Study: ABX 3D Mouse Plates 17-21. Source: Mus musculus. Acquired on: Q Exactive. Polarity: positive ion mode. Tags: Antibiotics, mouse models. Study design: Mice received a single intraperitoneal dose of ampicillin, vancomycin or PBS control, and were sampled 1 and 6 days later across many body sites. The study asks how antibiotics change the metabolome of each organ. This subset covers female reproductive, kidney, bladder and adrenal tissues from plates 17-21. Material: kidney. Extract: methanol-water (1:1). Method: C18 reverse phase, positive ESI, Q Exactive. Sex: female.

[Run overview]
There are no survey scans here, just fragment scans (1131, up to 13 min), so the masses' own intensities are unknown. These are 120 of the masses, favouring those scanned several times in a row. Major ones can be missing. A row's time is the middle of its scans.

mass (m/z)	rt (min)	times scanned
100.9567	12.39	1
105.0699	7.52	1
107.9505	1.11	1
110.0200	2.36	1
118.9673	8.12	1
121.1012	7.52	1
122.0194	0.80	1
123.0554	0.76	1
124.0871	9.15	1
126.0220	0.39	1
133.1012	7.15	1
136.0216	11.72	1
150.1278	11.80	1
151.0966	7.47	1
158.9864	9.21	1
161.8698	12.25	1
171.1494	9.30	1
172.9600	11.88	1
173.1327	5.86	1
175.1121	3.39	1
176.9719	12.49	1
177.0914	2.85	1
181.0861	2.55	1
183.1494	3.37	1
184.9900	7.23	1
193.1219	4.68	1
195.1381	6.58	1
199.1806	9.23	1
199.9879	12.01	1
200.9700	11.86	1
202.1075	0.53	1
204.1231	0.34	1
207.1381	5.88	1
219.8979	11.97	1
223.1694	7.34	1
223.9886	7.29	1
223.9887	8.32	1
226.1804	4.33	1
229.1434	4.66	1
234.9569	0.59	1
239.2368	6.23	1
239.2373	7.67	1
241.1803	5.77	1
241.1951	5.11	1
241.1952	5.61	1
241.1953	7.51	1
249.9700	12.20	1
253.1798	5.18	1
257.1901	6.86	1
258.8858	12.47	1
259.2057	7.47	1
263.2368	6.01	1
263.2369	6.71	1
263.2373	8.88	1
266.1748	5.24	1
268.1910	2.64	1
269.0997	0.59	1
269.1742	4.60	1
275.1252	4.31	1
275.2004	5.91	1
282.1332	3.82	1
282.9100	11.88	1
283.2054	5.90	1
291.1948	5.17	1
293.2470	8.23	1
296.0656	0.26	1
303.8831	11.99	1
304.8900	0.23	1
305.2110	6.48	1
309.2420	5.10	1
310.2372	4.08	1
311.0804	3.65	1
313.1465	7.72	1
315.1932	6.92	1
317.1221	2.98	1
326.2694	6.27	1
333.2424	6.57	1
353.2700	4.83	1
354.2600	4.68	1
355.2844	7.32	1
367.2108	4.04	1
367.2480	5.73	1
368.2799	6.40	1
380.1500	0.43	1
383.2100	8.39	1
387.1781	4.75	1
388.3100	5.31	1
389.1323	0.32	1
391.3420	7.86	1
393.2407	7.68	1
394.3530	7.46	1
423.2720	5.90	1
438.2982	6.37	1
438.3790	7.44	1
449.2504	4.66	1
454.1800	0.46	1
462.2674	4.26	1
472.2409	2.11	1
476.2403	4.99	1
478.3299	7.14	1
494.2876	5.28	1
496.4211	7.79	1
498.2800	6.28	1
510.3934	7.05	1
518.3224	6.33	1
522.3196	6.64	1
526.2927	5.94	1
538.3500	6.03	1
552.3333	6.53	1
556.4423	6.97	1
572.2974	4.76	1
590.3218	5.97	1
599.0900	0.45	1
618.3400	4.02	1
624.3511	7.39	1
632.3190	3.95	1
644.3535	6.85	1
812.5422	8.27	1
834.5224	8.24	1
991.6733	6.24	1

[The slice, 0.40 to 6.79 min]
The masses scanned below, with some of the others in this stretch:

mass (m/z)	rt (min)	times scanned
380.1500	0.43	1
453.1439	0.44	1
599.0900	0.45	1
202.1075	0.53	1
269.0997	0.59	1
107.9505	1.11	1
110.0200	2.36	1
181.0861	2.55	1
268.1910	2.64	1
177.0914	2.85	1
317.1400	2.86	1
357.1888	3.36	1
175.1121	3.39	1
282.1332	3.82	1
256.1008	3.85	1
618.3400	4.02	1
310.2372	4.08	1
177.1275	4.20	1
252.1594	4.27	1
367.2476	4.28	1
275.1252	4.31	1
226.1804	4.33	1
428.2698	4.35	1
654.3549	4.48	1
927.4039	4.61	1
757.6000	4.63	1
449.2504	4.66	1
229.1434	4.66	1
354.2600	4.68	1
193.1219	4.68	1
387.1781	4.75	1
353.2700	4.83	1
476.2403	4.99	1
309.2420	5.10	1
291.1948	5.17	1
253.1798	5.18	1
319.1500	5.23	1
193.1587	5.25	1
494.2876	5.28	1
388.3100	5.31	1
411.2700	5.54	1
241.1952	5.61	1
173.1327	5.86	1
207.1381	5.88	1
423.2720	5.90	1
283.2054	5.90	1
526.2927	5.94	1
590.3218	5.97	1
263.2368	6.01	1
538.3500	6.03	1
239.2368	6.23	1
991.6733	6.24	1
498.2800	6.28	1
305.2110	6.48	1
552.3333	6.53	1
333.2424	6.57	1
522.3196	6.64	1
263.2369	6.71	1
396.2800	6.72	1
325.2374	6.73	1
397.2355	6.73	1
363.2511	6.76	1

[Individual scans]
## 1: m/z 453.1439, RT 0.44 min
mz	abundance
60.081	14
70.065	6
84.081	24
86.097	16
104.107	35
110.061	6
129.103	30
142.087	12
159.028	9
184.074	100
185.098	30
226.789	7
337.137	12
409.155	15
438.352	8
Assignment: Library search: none. Formula candidates: C19H25N4O7S+ 0.49. Losses from the precursor: CO2 to 409.155. By mass alone: 142.087 C7H12NO2+, 129.103 C6H13N2O+, 104.107 C5H14NO+, 86.097 C5H12N+, 84.081 C5H10N+, 70.065 C4H8N+, 60.081 C3H10N+. Commonly read as 104.107 (choline), 84.081 (lysine or pipecolate immonium), though other structures fit.

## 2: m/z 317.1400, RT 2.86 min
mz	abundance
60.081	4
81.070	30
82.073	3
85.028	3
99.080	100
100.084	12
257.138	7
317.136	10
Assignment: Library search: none. No formula scored well. By mass alone: 99.080 C6H11O+, 81.070 C6H9+.

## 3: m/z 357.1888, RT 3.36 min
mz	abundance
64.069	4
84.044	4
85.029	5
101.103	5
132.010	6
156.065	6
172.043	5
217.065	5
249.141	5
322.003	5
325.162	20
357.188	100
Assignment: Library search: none. No formula scored well. Losses from the precursor: CH4O to 325.162. By mass alone: 85.029 C4H5O2+, 84.044 C4H6NO+. Commonly read as 84.044 (glutamate or glutamine fragment), though other structures fit.

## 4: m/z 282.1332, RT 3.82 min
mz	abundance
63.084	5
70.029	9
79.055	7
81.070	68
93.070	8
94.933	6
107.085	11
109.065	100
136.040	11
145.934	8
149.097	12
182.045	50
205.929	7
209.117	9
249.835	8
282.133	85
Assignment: Best ion formula, uncertain: C14H20NO5+.
Assigned peaks:
  282.133: C14H20NO5+ (precursor)
  209.117: C12H17O3+ loss of C2H3NO2
  182.045: C8H8NO4+ loss of C6H12O
  149.097: C10H13O+ loss of C4H7NO4
  136.040: C7H6NO2+ loss of C7H14O3
  109.065: C7H9O+ loss of C7H11NO4
  107.085: C8H11+ loss of C6H9NO5
  93.070: C7H9+ loss of C7H11NO5
  81.070: C6H9+
  79.055: C6H7+
  70.029: C3H4NO+

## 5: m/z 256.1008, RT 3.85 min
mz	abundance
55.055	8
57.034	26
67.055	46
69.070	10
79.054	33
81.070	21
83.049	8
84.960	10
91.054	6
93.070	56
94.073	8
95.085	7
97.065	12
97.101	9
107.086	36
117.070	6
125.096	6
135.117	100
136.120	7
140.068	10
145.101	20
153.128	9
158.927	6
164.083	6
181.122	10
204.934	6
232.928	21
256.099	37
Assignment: Best ion formula, uncertain: C12H18NO3S+.
Assigned peaks:
  256.099: C12H18NO3S+ (precursor)
  181.122: C11H17O2+ loss of CHNOS
  153.128: C10H17O+ loss of C2HNO2S
  145.101: C11H13+ loss of CH5NO3S
  135.117: C10H15+ loss of C2H3NO3S
  125.096: C8H13O+ loss of C4H5NO2S
  117.070: C9H9+ loss of C3H9NO3S
  107.086: C8H11+ loss of C4H7NO3S
  97.101: C7H13+ loss of C5H5NO3S
  97.065: C6H9O+ loss of C6H9NO2S
  95.085: C7H11+ loss of C5H7NO3S
  93.070: C7H9+ loss of C5H9NO3S
  91.054: C7H7+ loss of C5H11NO3S
  83.049: C5H7O+ loss of C7H11NO2S
  81.070: C6H9+ loss of C6H9NO3S
  79.054: C6H7+ loss of C6H11NO3S
  69.070: C5H9+ loss of C7H9NO3S
  67.055: C5H7+ loss of C7H11NO3S
  57.034: C3H5O+ loss of C9H13NO2S
  55.055: C4H7+

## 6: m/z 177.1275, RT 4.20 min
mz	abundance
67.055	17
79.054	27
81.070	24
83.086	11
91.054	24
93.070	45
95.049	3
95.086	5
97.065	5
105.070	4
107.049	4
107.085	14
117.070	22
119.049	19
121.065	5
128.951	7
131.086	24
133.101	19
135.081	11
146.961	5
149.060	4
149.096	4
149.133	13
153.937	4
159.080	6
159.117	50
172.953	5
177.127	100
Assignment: Composition C12H17O+; not identified further.
Assigned peaks:
  177.127: C12H17O+ (precursor)
  159.117: C12H15+ loss of H2O
  149.133: C11H17+ loss of CO
  149.096: C10H13O+ loss of C2H4
  135.081: C9H11O+ loss of C3H6
  133.101: C10H13+ loss of C2H4O
  131.086: C10H11+ loss of C2H6O
  121.065: C8H9O+ loss of C4H8
  119.049: C8H7O+ loss of C4H10
  117.070: C9H9+ loss of C3H8O
  107.085: C8H11+ loss of C4H6O
  107.049: C7H7O+ loss of C5H10
  105.070: C8H9+ loss of C4H8O
  97.065: C6H9O+ loss of C6H8
  95.086: C7H11+ loss of C5H6O
  95.049: C6H7O+ loss of C6H10
  93.070: C7H9+ loss of C5H8O
  91.054: C7H7+ loss of C5H10O
  83.086: C6H11+ loss of C6H6O
  81.070: C6H9+ loss of C6H8O
  79.054: C6H7+ loss of C6H10O
  67.055: C5H7+ loss of C7H10O

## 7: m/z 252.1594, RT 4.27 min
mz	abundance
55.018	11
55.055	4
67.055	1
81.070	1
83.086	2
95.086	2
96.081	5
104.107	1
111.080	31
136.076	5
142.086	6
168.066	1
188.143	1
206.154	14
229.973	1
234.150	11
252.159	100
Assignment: Ion C14H22NO3+, likely [M+H]+ of C14H21NO3; structure open.
Assigned peaks:
  252.159: C14H22NO3+ (precursor)
  234.150: C14H20NO2+ loss of H2O
  206.154: C13H20NO+ loss of CH2O2
  188.143: C13H18N+ loss of CH2O2 + H2O
  142.086: C7H12NO2+ loss of C7H10O
  136.076: C8H10NO+ loss of C6H12O2
  111.080: C7H11O+ loss of C7H11NO2
  96.081: C6H10N+ loss of C8H12O3
  95.086: C7H11+ loss of C7H11NO3
  83.086: C6H11+ loss of C8H11NO3
  81.070: C6H9+ loss of C8H13NO3
  55.055: C4H7+ loss of C10H15NO3
  55.018: C3H3O+ loss of C11H19NO2

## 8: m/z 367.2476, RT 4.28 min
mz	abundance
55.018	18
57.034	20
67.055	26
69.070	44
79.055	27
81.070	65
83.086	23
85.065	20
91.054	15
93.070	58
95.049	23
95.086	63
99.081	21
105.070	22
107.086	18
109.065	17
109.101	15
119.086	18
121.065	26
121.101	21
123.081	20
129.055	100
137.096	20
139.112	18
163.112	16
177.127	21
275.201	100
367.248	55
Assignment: Composition C21H35O5+; not identified further.
Assigned peaks:
  367.248: C21H35O5+ (precursor)
  275.201: C18H27O2+ loss of C3H8O3
  177.127: C12H17O+ loss of C9H18O4
  163.112: C11H15O+
  139.112: C9H15O+
  137.096: C9H13O+
  129.055: C6H9O3+
  123.081: C8H11O+
  121.101: C9H13+
  121.065: C8H9O+
  119.086: C9H11+
  109.101: C8H13+
  109.065: C7H9O+
  107.086: C8H11+
  105.070: C8H9+
  99.081: C6H11O+
  95.086: C7H11+
  95.049: C6H7O+
  93.070: C7H9+
  91.054: C7H7+
  85.065: C5H9O+
  83.086: C6H11+
  81.070: C6H9+
  79.055: C6H7+
  69.070: C5H9+
  67.055: C5H7+
  57.034: C3H5O+
  55.018: C3H3O+

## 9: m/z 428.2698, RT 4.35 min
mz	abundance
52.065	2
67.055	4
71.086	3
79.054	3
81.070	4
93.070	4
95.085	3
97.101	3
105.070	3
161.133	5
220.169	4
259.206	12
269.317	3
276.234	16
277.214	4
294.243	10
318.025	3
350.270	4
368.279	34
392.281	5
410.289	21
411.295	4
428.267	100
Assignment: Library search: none. No formula scored well. By mass alone: 161.133 C12H17+, 105.070 C8H9+, 97.101 C7H13+, 95.085 C7H11+, 93.070 C7H9+, 81.070 C6H9+, 79.054 C6H7+, 71.086 C5H11+, 67.055 C5H7+.

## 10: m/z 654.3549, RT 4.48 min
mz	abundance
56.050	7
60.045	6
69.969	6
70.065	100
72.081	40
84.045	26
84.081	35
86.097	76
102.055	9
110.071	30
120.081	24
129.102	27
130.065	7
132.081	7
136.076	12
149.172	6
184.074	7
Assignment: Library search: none. No formula scored well. By mass alone: 136.076 C8H10NO+, 132.081 C9H10N+, 130.065 C9H8N+, 120.081 C8H10N+, 110.071 C5H8N3+, 102.055 C4H8NO2+, 86.097 C5H12N+, 84.081 C5H10N+, 84.045 C4H6NO+, 72.081 C4H10N+, 70.065 C4H8N+, 60.045 C2H6NO+, 56.050 C3H6N+. Commonly read as 120.081 (phenylalanine immonium), 110.071 (histidine immonium), 84.081 (lysine or pipecolate immonium), though other structures fit.

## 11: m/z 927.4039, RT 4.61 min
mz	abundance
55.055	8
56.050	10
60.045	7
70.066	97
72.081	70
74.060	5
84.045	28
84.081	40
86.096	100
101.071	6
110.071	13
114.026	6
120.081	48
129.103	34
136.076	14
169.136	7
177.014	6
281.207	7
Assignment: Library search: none. No formula scored well. By mass alone: 136.076 C8H10NO+, 129.103 C6H13N2O+, 120.081 C8H10N+, 110.071 C5H8N3+, 101.071 C4H9N2O+, 86.096 C5H12N+, 84.081 C5H10N+, 84.045 C4H6NO+, 74.060 C3H8NO+, 72.081 C4H10N+, 70.066 C4H8N+, 60.045 C2H6NO+, 56.050 C3H6N+, 55.055 C4H7+. Commonly read as 120.081 (phenylalanine immonium), 86.096 (leucine or isoleucine immonium), 84.081 (lysine or pipecolate immonium), though other structures fit.

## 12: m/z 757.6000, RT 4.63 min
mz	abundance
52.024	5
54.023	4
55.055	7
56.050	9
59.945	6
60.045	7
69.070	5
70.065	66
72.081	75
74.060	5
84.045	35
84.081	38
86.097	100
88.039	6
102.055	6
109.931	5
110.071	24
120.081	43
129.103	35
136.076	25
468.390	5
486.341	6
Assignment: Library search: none. No formula scored well. By mass alone: 136.076 C8H10NO+, 129.103 C6H13N2O+, 120.081 C8H10N+, 110.071 C5H8N3+, 102.055 C4H8NO2+, 88.039 C3H6NO2+, 86.097 C5H12N+, 84.081 C5H10N+, 84.045 C4H6NO+, 72.081 C4H10N+, 70.065 C4H8N+, 69.070 C5H9+, 60.045 C2H6NO+, 56.050 C3H6N+, 55.055 C4H7+. Commonly read as 136.076 (tyrosine immonium), 120.081 (phenylalanine immonium), 110.071 (histidine immonium), though other structures fit.

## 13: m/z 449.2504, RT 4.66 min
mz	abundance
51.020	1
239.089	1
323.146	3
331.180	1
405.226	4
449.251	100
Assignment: Best ion formula, uncertain: C23H38NaO7+.

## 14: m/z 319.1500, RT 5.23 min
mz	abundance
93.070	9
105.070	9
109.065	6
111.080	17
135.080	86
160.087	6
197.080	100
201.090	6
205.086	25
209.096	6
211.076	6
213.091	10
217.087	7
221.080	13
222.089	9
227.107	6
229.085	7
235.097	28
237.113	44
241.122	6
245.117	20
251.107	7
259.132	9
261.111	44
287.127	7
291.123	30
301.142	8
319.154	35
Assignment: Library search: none. No formula scored well. By mass alone: 160.087 C9H10N3+, 135.080 C9H11O+, 111.080 C7H11O+, 109.065 C7H9O+, 105.070 C8H9+, 93.070 C7H9+.

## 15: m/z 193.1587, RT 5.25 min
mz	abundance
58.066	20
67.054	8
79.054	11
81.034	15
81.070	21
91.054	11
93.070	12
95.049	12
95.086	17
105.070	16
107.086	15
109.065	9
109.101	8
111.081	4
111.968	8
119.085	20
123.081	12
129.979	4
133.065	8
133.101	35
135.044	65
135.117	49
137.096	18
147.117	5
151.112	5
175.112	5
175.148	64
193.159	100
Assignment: Ion C13H21O+, likely [M+H]+ of C13H20O; structure open.
Assigned peaks:
  193.159: C13H21O+ (precursor)
  175.148: C13H19+ loss of H2O
  151.112: C10H15O+ loss of C3H6
  147.117: C11H15+ loss of C2H6O
  137.096: C9H13O+ loss of C4H8
  135.117: C10H15+ loss of C3H6O
  133.101: C10H13+ loss of C3H8O
  123.081: C8H11O+ loss of C5H10
  119.085: C9H11+ loss of C4H10O
  111.081: C7H11O+ loss of C6H10
  109.101: C8H13+ loss of C5H8O
  109.065: C7H9O+ loss of C6H12
  107.086: C8H11+ loss of C5H10O
  105.070: C8H9+ loss of C5H12O
  95.086: C7H11+ loss of C6H10O
  95.049: C6H7O+ loss of C7H14
  93.070: C7H9+ loss of C6H12O
  91.054: C7H7+ loss of C6H14O
  81.070: C6H9+ loss of C7H12O
  81.034: C5H5O+ loss of C8H16
  79.054: C6H7+ loss of C7H14O
  67.054: C5H7+ loss of C8H14O

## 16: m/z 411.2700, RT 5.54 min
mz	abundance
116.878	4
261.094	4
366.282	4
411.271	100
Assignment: Best ion formula, uncertain: C21H40NaO6+. This scan alone may not settle the call.

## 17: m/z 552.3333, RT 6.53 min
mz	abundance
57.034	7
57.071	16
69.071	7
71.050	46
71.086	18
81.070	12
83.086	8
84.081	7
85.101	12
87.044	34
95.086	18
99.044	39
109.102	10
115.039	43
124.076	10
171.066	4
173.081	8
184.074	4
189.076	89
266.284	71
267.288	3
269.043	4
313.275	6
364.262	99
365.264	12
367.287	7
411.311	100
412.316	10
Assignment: Best ion formula, uncertain: C26H51NO9P+.
Assigned peaks:
  411.311: C24H43O5+ loss of C2H8NO4P
  364.262: C18H39NO4P+ loss of C8H12O5
  313.275: C19H37O3+
  266.284: C18H36N+
  189.076: C8H13O5+
  173.081: C8H13O4+
  124.076: C7H10NO+
  115.039: C5H7O3+
  109.102: C8H13+
  99.044: C5H7O2+
  95.086: C7H11+
  87.044: C4H7O2+
  85.101: C6H13+
  84.081: C5H10N+
  83.086: C6H11+
  81.070: C6H9+
  71.086: C5H11+
  71.050: C4H7O+
  69.071: C5H9+
  57.071: C4H9+
  57.034: C3H5O+

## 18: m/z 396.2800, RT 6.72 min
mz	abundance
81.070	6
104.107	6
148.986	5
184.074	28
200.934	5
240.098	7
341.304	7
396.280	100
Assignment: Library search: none. No formula scored well. By mass alone: 104.107 C5H14NO+, 81.070 C6H9+. Commonly read as 104.107 (choline), though other structures fit.

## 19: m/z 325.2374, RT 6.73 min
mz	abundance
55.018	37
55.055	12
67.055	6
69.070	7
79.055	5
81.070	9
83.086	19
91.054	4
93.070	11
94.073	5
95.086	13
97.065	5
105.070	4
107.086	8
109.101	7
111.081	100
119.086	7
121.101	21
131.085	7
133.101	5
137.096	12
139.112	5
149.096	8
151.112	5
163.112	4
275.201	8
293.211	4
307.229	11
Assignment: A weak lead: FA 18:3;O2 methyl ester, C19H32O4, [M+H]+.
Assigned peaks:
  293.211: C18H29O3+ loss of CH4O
  275.201: C18H27O2+
  163.112: C11H15O+ loss of C8H18O3
  151.112: C10H15O+ loss of C9H18O3
  149.096: C10H13O+ loss of C9H20O3
  139.112: C9H15O+ loss of C10H18O3
  137.096: C9H13O+ loss of C10H20O3
  133.101: C10H13+ loss of C9H20O4
  131.085: C10H11+
  121.101: C9H13+
  119.086: C9H11+
  111.081: C7H11O+
  109.101: C8H13+
  107.086: C8H11+
  105.070: C8H9+
  97.065: C6H9O+
  95.086: C7H11+
  93.070: C7H9+
  83.086: C6H11+
  81.070: C6H9+
  79.055: C6H7+
  69.070: C5H9+
  67.055: C5H7+
  55.055: C4H7+
  55.018: C3H3O+

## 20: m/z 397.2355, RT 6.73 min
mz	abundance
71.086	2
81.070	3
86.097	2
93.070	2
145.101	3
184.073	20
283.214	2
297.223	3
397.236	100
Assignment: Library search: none. No formula scored well. By mass alone: 145.101 C11H13+, 93.070 C7H9+, 86.097 C5H12N+, 81.070 C6H9+, 71.086 C5H11+.

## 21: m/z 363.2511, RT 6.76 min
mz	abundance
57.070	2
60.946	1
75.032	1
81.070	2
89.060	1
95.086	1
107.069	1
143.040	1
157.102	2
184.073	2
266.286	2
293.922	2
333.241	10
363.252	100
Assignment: Best ion formula, uncertain: C20H36NaO4+. This scan alone may not settle the call.
Assigned peaks:
  363.252: C20H36NaO4+ (precursor)
  333.241: C19H34NaO3+ loss of CH2O
  157.102: C12H13+
  95.086: C7H11+
  81.070: C6H9+
  57.070: C4H9+

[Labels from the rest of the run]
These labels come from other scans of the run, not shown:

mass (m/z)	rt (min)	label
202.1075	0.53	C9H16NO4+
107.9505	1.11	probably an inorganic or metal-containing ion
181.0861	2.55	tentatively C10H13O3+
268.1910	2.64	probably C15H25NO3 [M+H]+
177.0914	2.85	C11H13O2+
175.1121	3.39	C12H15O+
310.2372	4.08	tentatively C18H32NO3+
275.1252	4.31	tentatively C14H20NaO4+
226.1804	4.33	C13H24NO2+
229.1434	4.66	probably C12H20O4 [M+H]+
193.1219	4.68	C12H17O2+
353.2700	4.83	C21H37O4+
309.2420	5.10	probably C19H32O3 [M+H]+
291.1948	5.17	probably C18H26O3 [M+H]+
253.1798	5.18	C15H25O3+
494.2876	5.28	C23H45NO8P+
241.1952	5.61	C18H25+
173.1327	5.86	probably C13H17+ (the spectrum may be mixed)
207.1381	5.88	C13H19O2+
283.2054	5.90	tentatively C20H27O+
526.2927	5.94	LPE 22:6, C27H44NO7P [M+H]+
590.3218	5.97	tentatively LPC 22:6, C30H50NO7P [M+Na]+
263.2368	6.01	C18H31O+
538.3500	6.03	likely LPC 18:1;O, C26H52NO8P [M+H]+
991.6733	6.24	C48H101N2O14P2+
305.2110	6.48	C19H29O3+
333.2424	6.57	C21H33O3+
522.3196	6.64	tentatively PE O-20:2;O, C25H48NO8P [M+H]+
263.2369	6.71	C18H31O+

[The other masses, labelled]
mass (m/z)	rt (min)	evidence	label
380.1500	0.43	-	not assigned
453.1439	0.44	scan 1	not assigned
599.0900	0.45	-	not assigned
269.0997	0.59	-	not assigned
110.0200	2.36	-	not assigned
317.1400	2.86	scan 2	not assigned
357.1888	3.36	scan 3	not assigned
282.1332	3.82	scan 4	tentatively C14H20NO5+
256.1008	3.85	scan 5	tentatively C12H18NO3S+
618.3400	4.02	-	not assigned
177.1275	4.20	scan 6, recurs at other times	C12H17O+ (perhaps background, or a peak's tail)
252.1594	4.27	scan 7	probably C14H21NO3 [M+H]+
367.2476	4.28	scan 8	C21H35O5+
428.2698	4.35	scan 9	not assigned
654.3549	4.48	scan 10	not assigned
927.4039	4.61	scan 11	not assigned
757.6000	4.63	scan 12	not assigned
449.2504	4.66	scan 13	tentatively C23H38NaO7+
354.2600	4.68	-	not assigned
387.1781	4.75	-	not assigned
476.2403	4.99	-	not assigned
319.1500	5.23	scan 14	not assigned
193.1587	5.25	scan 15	probably C13H20O [M+H]+
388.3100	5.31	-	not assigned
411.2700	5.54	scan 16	tentatively C21H40NaO6+
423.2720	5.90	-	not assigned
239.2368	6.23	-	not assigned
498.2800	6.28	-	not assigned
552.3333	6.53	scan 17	tentatively C26H51NO9P+
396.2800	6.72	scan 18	not assigned
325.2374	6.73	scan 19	tentatively FA 18:3;O2 methyl ester, C19H32O4 [M+H]+
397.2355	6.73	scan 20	not assigned
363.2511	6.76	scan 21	tentatively C20H36NaO4+